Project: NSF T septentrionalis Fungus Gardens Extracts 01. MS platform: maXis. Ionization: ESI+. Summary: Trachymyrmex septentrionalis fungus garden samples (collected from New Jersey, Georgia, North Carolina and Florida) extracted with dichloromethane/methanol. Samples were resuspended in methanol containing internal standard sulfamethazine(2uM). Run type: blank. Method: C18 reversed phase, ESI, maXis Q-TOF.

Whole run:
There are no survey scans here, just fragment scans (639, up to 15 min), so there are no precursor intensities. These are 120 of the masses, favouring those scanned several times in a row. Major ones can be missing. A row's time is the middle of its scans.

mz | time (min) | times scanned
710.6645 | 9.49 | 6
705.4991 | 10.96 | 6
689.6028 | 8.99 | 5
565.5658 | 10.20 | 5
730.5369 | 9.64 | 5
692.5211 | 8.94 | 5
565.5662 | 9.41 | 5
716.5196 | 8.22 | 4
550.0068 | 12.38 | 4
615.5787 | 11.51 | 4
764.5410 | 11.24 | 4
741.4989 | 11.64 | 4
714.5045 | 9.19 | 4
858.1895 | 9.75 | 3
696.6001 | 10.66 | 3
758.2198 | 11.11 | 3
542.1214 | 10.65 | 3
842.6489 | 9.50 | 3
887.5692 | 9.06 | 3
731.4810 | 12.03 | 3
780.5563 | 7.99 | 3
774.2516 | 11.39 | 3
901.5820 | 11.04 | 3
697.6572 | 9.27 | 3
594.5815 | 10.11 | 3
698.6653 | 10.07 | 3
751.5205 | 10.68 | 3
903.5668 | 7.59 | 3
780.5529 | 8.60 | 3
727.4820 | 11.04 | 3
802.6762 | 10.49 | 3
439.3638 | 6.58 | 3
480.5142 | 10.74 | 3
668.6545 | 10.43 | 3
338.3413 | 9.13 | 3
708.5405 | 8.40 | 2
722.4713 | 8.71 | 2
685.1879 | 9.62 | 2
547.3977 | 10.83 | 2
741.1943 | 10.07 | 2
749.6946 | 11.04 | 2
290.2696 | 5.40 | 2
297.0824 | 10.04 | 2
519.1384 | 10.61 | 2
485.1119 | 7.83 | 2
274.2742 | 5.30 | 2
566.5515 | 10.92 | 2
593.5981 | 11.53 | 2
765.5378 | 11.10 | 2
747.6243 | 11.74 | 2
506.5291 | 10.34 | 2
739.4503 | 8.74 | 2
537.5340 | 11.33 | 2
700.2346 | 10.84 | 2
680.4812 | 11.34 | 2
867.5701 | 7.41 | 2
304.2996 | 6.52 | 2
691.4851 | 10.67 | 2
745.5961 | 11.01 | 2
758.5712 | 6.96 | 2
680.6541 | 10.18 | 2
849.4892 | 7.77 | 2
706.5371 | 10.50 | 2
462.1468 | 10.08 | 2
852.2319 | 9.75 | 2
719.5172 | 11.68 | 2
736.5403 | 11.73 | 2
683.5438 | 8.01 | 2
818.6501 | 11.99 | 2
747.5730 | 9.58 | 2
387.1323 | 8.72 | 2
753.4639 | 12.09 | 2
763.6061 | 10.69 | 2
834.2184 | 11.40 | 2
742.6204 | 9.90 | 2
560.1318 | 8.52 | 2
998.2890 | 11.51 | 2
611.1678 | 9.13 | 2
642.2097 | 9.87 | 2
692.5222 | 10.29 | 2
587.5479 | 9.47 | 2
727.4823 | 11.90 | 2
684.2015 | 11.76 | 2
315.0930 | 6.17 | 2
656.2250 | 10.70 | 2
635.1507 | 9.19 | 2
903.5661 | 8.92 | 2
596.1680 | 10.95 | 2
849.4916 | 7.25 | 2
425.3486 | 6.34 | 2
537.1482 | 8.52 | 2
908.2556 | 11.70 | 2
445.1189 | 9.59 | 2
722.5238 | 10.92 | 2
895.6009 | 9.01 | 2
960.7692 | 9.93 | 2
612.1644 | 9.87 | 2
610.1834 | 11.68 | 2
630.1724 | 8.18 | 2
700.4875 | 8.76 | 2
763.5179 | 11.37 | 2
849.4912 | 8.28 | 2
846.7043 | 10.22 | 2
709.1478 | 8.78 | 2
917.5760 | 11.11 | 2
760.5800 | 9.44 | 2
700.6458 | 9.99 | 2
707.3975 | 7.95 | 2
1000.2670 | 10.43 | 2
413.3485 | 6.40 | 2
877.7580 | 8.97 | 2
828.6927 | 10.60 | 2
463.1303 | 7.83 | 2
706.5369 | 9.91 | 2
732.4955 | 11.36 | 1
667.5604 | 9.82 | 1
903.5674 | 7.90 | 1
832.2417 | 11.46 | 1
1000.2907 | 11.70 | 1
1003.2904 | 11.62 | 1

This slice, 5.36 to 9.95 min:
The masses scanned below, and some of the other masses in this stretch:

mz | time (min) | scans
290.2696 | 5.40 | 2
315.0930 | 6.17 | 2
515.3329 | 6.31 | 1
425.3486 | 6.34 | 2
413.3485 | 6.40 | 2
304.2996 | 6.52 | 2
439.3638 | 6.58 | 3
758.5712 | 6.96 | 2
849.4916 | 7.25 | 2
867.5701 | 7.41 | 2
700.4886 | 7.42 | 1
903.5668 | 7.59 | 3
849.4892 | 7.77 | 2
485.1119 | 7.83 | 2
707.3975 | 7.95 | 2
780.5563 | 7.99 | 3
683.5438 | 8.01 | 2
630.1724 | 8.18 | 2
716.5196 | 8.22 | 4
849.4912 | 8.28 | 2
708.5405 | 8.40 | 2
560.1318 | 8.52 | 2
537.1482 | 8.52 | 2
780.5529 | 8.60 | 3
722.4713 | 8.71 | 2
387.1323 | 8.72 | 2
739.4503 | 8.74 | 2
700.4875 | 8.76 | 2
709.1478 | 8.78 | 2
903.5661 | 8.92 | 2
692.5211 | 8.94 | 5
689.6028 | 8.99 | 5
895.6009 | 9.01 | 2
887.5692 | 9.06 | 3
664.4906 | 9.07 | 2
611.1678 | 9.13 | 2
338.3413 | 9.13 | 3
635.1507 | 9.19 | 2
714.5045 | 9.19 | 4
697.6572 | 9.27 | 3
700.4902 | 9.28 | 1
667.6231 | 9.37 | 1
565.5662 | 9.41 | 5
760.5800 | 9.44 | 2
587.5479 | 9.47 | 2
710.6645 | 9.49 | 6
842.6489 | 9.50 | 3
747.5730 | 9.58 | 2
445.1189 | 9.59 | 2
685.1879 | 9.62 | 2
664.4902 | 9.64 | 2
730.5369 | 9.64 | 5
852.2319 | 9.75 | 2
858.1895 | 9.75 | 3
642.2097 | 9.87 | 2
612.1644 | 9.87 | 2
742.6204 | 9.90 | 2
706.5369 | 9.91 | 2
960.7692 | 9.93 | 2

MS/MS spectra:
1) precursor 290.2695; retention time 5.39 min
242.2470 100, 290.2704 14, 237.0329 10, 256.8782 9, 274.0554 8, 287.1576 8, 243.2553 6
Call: Ion formula probably C16H36NO3+. This scan alone may not settle the call.
Fragment ions:
242.2470: C15H32NO+ (loss of CH4O2)
290.2704: C16H36NO3+ (precursor)

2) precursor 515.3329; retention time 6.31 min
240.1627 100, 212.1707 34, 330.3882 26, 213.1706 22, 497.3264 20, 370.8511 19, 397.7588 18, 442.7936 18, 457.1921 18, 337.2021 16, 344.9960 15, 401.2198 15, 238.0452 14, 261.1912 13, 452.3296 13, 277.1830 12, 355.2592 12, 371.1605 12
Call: Ion formula probably C26H47N2O8+.

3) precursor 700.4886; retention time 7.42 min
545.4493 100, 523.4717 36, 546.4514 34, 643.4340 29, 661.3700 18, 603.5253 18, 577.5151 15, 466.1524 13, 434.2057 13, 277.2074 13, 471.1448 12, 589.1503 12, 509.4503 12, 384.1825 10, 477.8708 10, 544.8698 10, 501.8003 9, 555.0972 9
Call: Tentatively the lipid PE 31:0 (C36H72NO8P, [M+Na]+). This ion alone may not settle the call.
Fragment ions:
577.5151: C35H70NaO4+ (loss of CH2NO4P)

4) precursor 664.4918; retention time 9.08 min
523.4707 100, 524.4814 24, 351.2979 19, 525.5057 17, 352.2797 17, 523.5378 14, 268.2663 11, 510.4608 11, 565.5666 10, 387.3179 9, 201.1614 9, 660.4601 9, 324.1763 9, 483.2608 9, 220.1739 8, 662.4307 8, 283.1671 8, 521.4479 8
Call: Level 3: PE 30:0 | C35H70NO8P | [M+H]+.
Fragment ions:
283.1671: C12H28O5P+
523.4707: C33H63O4+ (loss of C2H8NO4P)

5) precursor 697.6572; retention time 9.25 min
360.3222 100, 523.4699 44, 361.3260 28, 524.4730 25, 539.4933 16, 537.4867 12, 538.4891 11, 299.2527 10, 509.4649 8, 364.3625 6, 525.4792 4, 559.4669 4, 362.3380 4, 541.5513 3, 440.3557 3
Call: Composition C44H86N2NaO2+; not identified further. This ion alone may not settle the call.
Fragment ions:
360.3222: C22H43NNaO+

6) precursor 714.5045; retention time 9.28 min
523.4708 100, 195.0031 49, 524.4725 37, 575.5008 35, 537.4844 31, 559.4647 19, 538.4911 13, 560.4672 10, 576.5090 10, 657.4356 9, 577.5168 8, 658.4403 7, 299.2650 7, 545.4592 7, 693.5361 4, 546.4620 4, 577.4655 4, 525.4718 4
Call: Composition C37H74NNaO8P+; not identified further. This ion alone may not settle the call.
Fragment ions:
195.0031: C3H9NaO6P+
537.4844: C32H66NaO4+ (loss of C5H8NO4P)
560.4672: C35H62NO4+
575.5008: C35H68NaO4+ (loss of C2H6NO4P)
576.5090: C33H71NO4P+ (loss of C4H3NaO4)
577.5168: C35H70NaO4+ (loss of C2H4NO4P)
658.4403: C33H66NNaO8P+ (loss of C4H8)

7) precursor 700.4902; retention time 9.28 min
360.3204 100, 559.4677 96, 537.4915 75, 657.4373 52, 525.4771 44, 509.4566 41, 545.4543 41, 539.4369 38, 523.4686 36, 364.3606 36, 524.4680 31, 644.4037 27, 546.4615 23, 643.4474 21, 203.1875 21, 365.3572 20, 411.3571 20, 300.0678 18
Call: Ion formula probably C36H72NNaO8P+. This ion alone may not settle the call.

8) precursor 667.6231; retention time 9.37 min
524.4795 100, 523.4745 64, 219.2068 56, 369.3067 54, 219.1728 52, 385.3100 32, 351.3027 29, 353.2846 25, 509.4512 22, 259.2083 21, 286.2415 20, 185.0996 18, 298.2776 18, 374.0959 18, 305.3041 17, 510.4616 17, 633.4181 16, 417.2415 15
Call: Ion formula probably C42H83O5+. Some main peaks are unassigned, so the spectrum may be mixed.

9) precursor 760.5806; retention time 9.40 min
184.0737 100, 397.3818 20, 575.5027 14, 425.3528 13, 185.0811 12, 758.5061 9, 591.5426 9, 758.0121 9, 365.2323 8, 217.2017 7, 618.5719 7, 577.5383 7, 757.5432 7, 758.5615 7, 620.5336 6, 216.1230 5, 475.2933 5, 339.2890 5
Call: PC 34:1, C42H82NO8P, [M+H]+; phosphatidylcholine by its class-specific fragments. Sum composition; the individual chains are not resolved.
Fragment ions:
184.0737: C5H15NO4P+
185.0811: C9H13O4+
216.1230: C10H18NO4+
339.2890: C21H39O3+
365.2323: C21H33O5+
397.3818: C29H49+
575.5027: C37H67O4+

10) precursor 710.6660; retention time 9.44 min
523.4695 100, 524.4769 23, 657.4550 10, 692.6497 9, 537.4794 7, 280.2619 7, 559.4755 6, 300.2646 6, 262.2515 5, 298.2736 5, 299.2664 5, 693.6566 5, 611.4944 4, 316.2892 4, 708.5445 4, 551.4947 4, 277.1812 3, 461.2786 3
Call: Composition C44H88NO5+; not identified further.
Fragment ions:
262.2515: C18H32N+
280.2619: C18H34NO+
298.2736: C18H36NO2+
523.4695: C33H63O4+ (loss of C11H25NO)

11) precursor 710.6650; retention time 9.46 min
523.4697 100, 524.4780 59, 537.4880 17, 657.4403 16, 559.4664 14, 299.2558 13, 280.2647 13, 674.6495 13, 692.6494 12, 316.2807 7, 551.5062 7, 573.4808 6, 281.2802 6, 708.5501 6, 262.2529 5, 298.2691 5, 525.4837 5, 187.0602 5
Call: Composition C44H88NO5+; not identified further.
Fragment ions:
187.0602: C8H11O5+
262.2529: C18H32N+
523.4697: C33H63O4+ (loss of C11H25NO)
537.4880: C34H65O4+ (loss of C10H23NO)

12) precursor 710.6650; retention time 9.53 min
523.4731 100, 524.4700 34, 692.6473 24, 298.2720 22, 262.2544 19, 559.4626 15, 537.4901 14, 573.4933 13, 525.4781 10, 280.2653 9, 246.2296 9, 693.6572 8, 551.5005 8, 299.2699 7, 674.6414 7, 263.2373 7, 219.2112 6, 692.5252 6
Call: Composition C44H88NO5+; not identified further.

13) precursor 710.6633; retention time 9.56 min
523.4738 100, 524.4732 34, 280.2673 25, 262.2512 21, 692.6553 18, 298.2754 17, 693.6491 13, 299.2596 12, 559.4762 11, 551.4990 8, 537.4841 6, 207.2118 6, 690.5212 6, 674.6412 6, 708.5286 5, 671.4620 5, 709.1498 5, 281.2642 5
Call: Tentatively the lipid Cer 44:1;O4 (C44H87NO5, [M+H]+).
Fragment ions:
299.2596: C21H33N+•
523.4738: C33H63O4+ (loss of C11H25NO)
674.6412: C44H84NO3+ (loss of 2 H2O)
692.6553: C44H86NO4+ (loss of H2O)

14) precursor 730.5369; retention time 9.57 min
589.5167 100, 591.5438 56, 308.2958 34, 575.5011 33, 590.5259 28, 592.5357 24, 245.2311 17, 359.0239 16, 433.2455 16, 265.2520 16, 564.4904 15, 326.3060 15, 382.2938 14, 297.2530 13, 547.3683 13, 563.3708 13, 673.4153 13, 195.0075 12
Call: Composition C40H77NO8P+; not identified further. Likely class: Glycerophospholipids.
Fragment ions:
265.2520: C18H33O+
308.2958: C20H38NO+
326.3060: C20H40NO2+
382.2938: C22H40NO4+
563.3708: C29H56O8P+ (loss of C11H21N)
575.5011: C37H67O4+ (loss of C3H10NO4P)
589.5167: C38H69O4+ (loss of C2H8NO4P)
590.5259: C34H73NO4P+ (loss of C6H4O4)

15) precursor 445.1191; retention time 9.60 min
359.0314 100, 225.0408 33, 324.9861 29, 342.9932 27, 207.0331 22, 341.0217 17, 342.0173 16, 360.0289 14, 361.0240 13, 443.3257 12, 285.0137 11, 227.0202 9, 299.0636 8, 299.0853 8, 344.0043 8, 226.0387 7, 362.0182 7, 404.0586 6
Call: Reads as siloxane background ion.

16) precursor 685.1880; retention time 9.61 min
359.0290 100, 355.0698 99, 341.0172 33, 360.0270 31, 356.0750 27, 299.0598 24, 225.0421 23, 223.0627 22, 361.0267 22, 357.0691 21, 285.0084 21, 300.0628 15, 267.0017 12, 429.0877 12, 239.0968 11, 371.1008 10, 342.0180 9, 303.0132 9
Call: Reads as siloxane background ion.

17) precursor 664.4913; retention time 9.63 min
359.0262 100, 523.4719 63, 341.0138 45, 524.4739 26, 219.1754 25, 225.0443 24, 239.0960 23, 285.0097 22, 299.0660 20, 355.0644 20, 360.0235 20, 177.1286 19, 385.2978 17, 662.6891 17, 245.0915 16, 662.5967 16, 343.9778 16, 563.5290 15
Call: Level 3: PE 30:0 | C35H70NO8P | [M+H]+.
Fragment ions:
523.4719: C33H63O4+ (loss of C2H8NO4P)

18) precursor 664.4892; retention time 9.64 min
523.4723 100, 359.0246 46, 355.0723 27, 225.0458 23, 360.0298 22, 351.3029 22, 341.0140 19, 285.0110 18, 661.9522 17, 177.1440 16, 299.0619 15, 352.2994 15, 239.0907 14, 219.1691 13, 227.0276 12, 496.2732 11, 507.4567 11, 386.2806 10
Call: Fragments are those of a phosphatidylethanolamine. Mass fits PE 30:0, C35H70NO8P, as [M+H]+.
Fragment ions:
239.0907: C12H15O5+
352.2994: C25H38N+
386.2806: C21H41NO3P+
523.4723: C33H63O4+ (loss of C2H8NO4P)

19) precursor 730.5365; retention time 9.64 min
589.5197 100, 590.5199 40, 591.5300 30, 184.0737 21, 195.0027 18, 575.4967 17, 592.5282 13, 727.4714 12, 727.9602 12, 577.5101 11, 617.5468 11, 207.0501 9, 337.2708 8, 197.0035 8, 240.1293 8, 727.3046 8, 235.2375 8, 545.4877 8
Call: Composition C40H77NO8P+; not identified further. Likely class: Glycerophospholipids.
Fragment ions:
184.0737: C5H15NO4P+
589.5197: C38H69O4+ (loss of C2H8NO4P)
592.5282: C37H70NO4+ (loss of C3H7O4P)

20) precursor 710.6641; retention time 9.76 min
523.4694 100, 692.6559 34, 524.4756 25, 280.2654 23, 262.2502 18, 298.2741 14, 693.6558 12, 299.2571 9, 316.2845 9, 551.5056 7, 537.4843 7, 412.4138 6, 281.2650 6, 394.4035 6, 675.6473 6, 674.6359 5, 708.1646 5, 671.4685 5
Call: Tentatively the lipid Cer 44:1;O4 (C44H87NO5, [M+H]+).
Fragment ions:
298.2741: C18H36NO2+
299.2571: C18H35O3+
316.2845: C18H38NO3+
394.4035: C26H52NO+
412.4138: C26H54NO2+
523.4694: C33H63O4+ (loss of C11H25NO)
551.5056: C35H67O4+ (loss of C9H21NO)
692.6559: C44H86NO4+ (loss of H2O)

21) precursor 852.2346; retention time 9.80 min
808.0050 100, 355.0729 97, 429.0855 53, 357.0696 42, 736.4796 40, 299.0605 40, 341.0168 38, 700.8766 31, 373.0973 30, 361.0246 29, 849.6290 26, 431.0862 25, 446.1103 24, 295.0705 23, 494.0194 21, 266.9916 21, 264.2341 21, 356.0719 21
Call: Reads as siloxane background ion. This scan alone may not settle the call.

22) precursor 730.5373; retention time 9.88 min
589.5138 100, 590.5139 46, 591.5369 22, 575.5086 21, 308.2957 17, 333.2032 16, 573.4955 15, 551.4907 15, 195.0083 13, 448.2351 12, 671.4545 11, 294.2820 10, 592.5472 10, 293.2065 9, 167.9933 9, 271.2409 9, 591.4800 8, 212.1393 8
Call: Composition C40H77NO8P+; not identified further.

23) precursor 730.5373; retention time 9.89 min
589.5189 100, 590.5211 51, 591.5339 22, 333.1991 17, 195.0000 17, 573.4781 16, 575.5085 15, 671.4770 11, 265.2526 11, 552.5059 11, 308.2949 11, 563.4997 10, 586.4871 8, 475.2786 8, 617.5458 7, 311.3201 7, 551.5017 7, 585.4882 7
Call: [M+H]+ of PE 35:2, C40H76NO8P (rule-based lipid annotation). Sum composition; the individual chains are not resolved.
Fragment ions:
265.2526: C18H33O+
308.2949: C20H38NO+
551.5017: C35H67O4+ (loss of C5H10NO4P)
585.4882: C38H65O4+
589.5189: C38H69O4+ (loss of C2H8NO4P)
591.5339: C38H71O4+ (loss of C2H6NO4P)

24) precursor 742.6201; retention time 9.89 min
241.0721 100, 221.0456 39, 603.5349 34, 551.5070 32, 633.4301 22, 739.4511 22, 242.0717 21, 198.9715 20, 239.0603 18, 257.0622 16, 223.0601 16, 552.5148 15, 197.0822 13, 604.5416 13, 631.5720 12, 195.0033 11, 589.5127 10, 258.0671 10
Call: Ion formula probably C43H84NO8+. This scan alone may not settle the call.

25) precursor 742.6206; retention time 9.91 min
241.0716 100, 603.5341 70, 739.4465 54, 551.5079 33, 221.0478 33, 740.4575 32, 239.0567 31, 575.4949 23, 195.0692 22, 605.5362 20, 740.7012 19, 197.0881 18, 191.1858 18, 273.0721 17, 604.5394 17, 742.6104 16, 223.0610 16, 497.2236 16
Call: Ion formula probably C43H84NO8+. This scan alone may not settle the call.

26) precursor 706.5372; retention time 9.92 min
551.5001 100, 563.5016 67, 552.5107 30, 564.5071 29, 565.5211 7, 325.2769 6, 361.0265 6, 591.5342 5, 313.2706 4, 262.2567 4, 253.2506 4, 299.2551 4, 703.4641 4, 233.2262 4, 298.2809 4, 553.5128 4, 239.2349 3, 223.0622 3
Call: Composition C38H77NO8P+; not identified further. This scan alone may not settle the call.

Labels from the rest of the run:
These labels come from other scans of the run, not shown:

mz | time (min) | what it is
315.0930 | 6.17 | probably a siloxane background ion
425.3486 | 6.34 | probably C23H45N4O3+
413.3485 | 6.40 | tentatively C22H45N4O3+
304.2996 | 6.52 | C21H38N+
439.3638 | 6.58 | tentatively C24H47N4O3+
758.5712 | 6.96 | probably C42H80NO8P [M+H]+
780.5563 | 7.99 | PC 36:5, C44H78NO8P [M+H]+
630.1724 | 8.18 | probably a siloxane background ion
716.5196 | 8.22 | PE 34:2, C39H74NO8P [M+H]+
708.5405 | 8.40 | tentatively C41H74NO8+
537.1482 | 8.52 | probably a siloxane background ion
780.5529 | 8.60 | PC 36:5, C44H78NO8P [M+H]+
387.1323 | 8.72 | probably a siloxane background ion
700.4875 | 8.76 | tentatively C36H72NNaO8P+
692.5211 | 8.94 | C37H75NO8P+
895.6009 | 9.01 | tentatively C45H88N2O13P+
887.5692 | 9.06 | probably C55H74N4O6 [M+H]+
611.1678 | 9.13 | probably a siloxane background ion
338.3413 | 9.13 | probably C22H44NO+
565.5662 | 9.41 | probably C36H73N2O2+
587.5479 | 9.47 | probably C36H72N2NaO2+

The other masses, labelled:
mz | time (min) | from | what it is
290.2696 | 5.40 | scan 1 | tentatively C16H36NO3+
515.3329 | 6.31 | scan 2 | tentatively C26H47N2O8+
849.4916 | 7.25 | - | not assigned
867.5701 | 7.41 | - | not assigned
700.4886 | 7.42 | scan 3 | tentatively PE 31:0, C36H72NO8P [M+Na]+
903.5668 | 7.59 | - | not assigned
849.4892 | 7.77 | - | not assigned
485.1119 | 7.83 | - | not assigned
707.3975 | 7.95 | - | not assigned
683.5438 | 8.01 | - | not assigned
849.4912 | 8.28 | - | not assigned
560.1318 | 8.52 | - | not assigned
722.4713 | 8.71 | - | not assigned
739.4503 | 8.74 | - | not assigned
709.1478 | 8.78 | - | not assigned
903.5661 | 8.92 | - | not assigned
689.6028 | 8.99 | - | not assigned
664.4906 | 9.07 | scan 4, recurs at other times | PE 30:0, C35H70NO8P [M+H]+ (perhaps background, or a peak's tail)
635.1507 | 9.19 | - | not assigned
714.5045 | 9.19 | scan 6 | probably C37H74NNaO8P+
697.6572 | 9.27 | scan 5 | probably C44H86N2NaO2+
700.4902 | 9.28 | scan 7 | tentatively C36H72NNaO8P+
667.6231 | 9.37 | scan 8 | tentatively C42H83O5+ (the spectrum may be mixed)
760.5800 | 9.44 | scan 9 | PC 34:1, C42H82NO8P [M+H]+
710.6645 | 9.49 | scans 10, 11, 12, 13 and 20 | tentatively Cer 44:1;O4, C44H87NO5 [M+H]+
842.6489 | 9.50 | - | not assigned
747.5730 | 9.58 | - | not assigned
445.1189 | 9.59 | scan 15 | probably a siloxane background ion
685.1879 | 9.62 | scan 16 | probably a siloxane background ion
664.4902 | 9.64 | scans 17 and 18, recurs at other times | PE 30:0, C35H70NO8P [M+H]+ (perhaps background, or a peak's tail)
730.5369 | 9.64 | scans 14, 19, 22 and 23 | PE 35:2, C40H76NO8P [M+H]+
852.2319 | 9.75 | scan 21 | probably a siloxane background ion
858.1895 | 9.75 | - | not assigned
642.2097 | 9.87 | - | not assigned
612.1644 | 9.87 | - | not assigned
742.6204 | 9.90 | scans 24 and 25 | tentatively C43H84NO8+
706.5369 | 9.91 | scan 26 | probably C38H77NO8P+
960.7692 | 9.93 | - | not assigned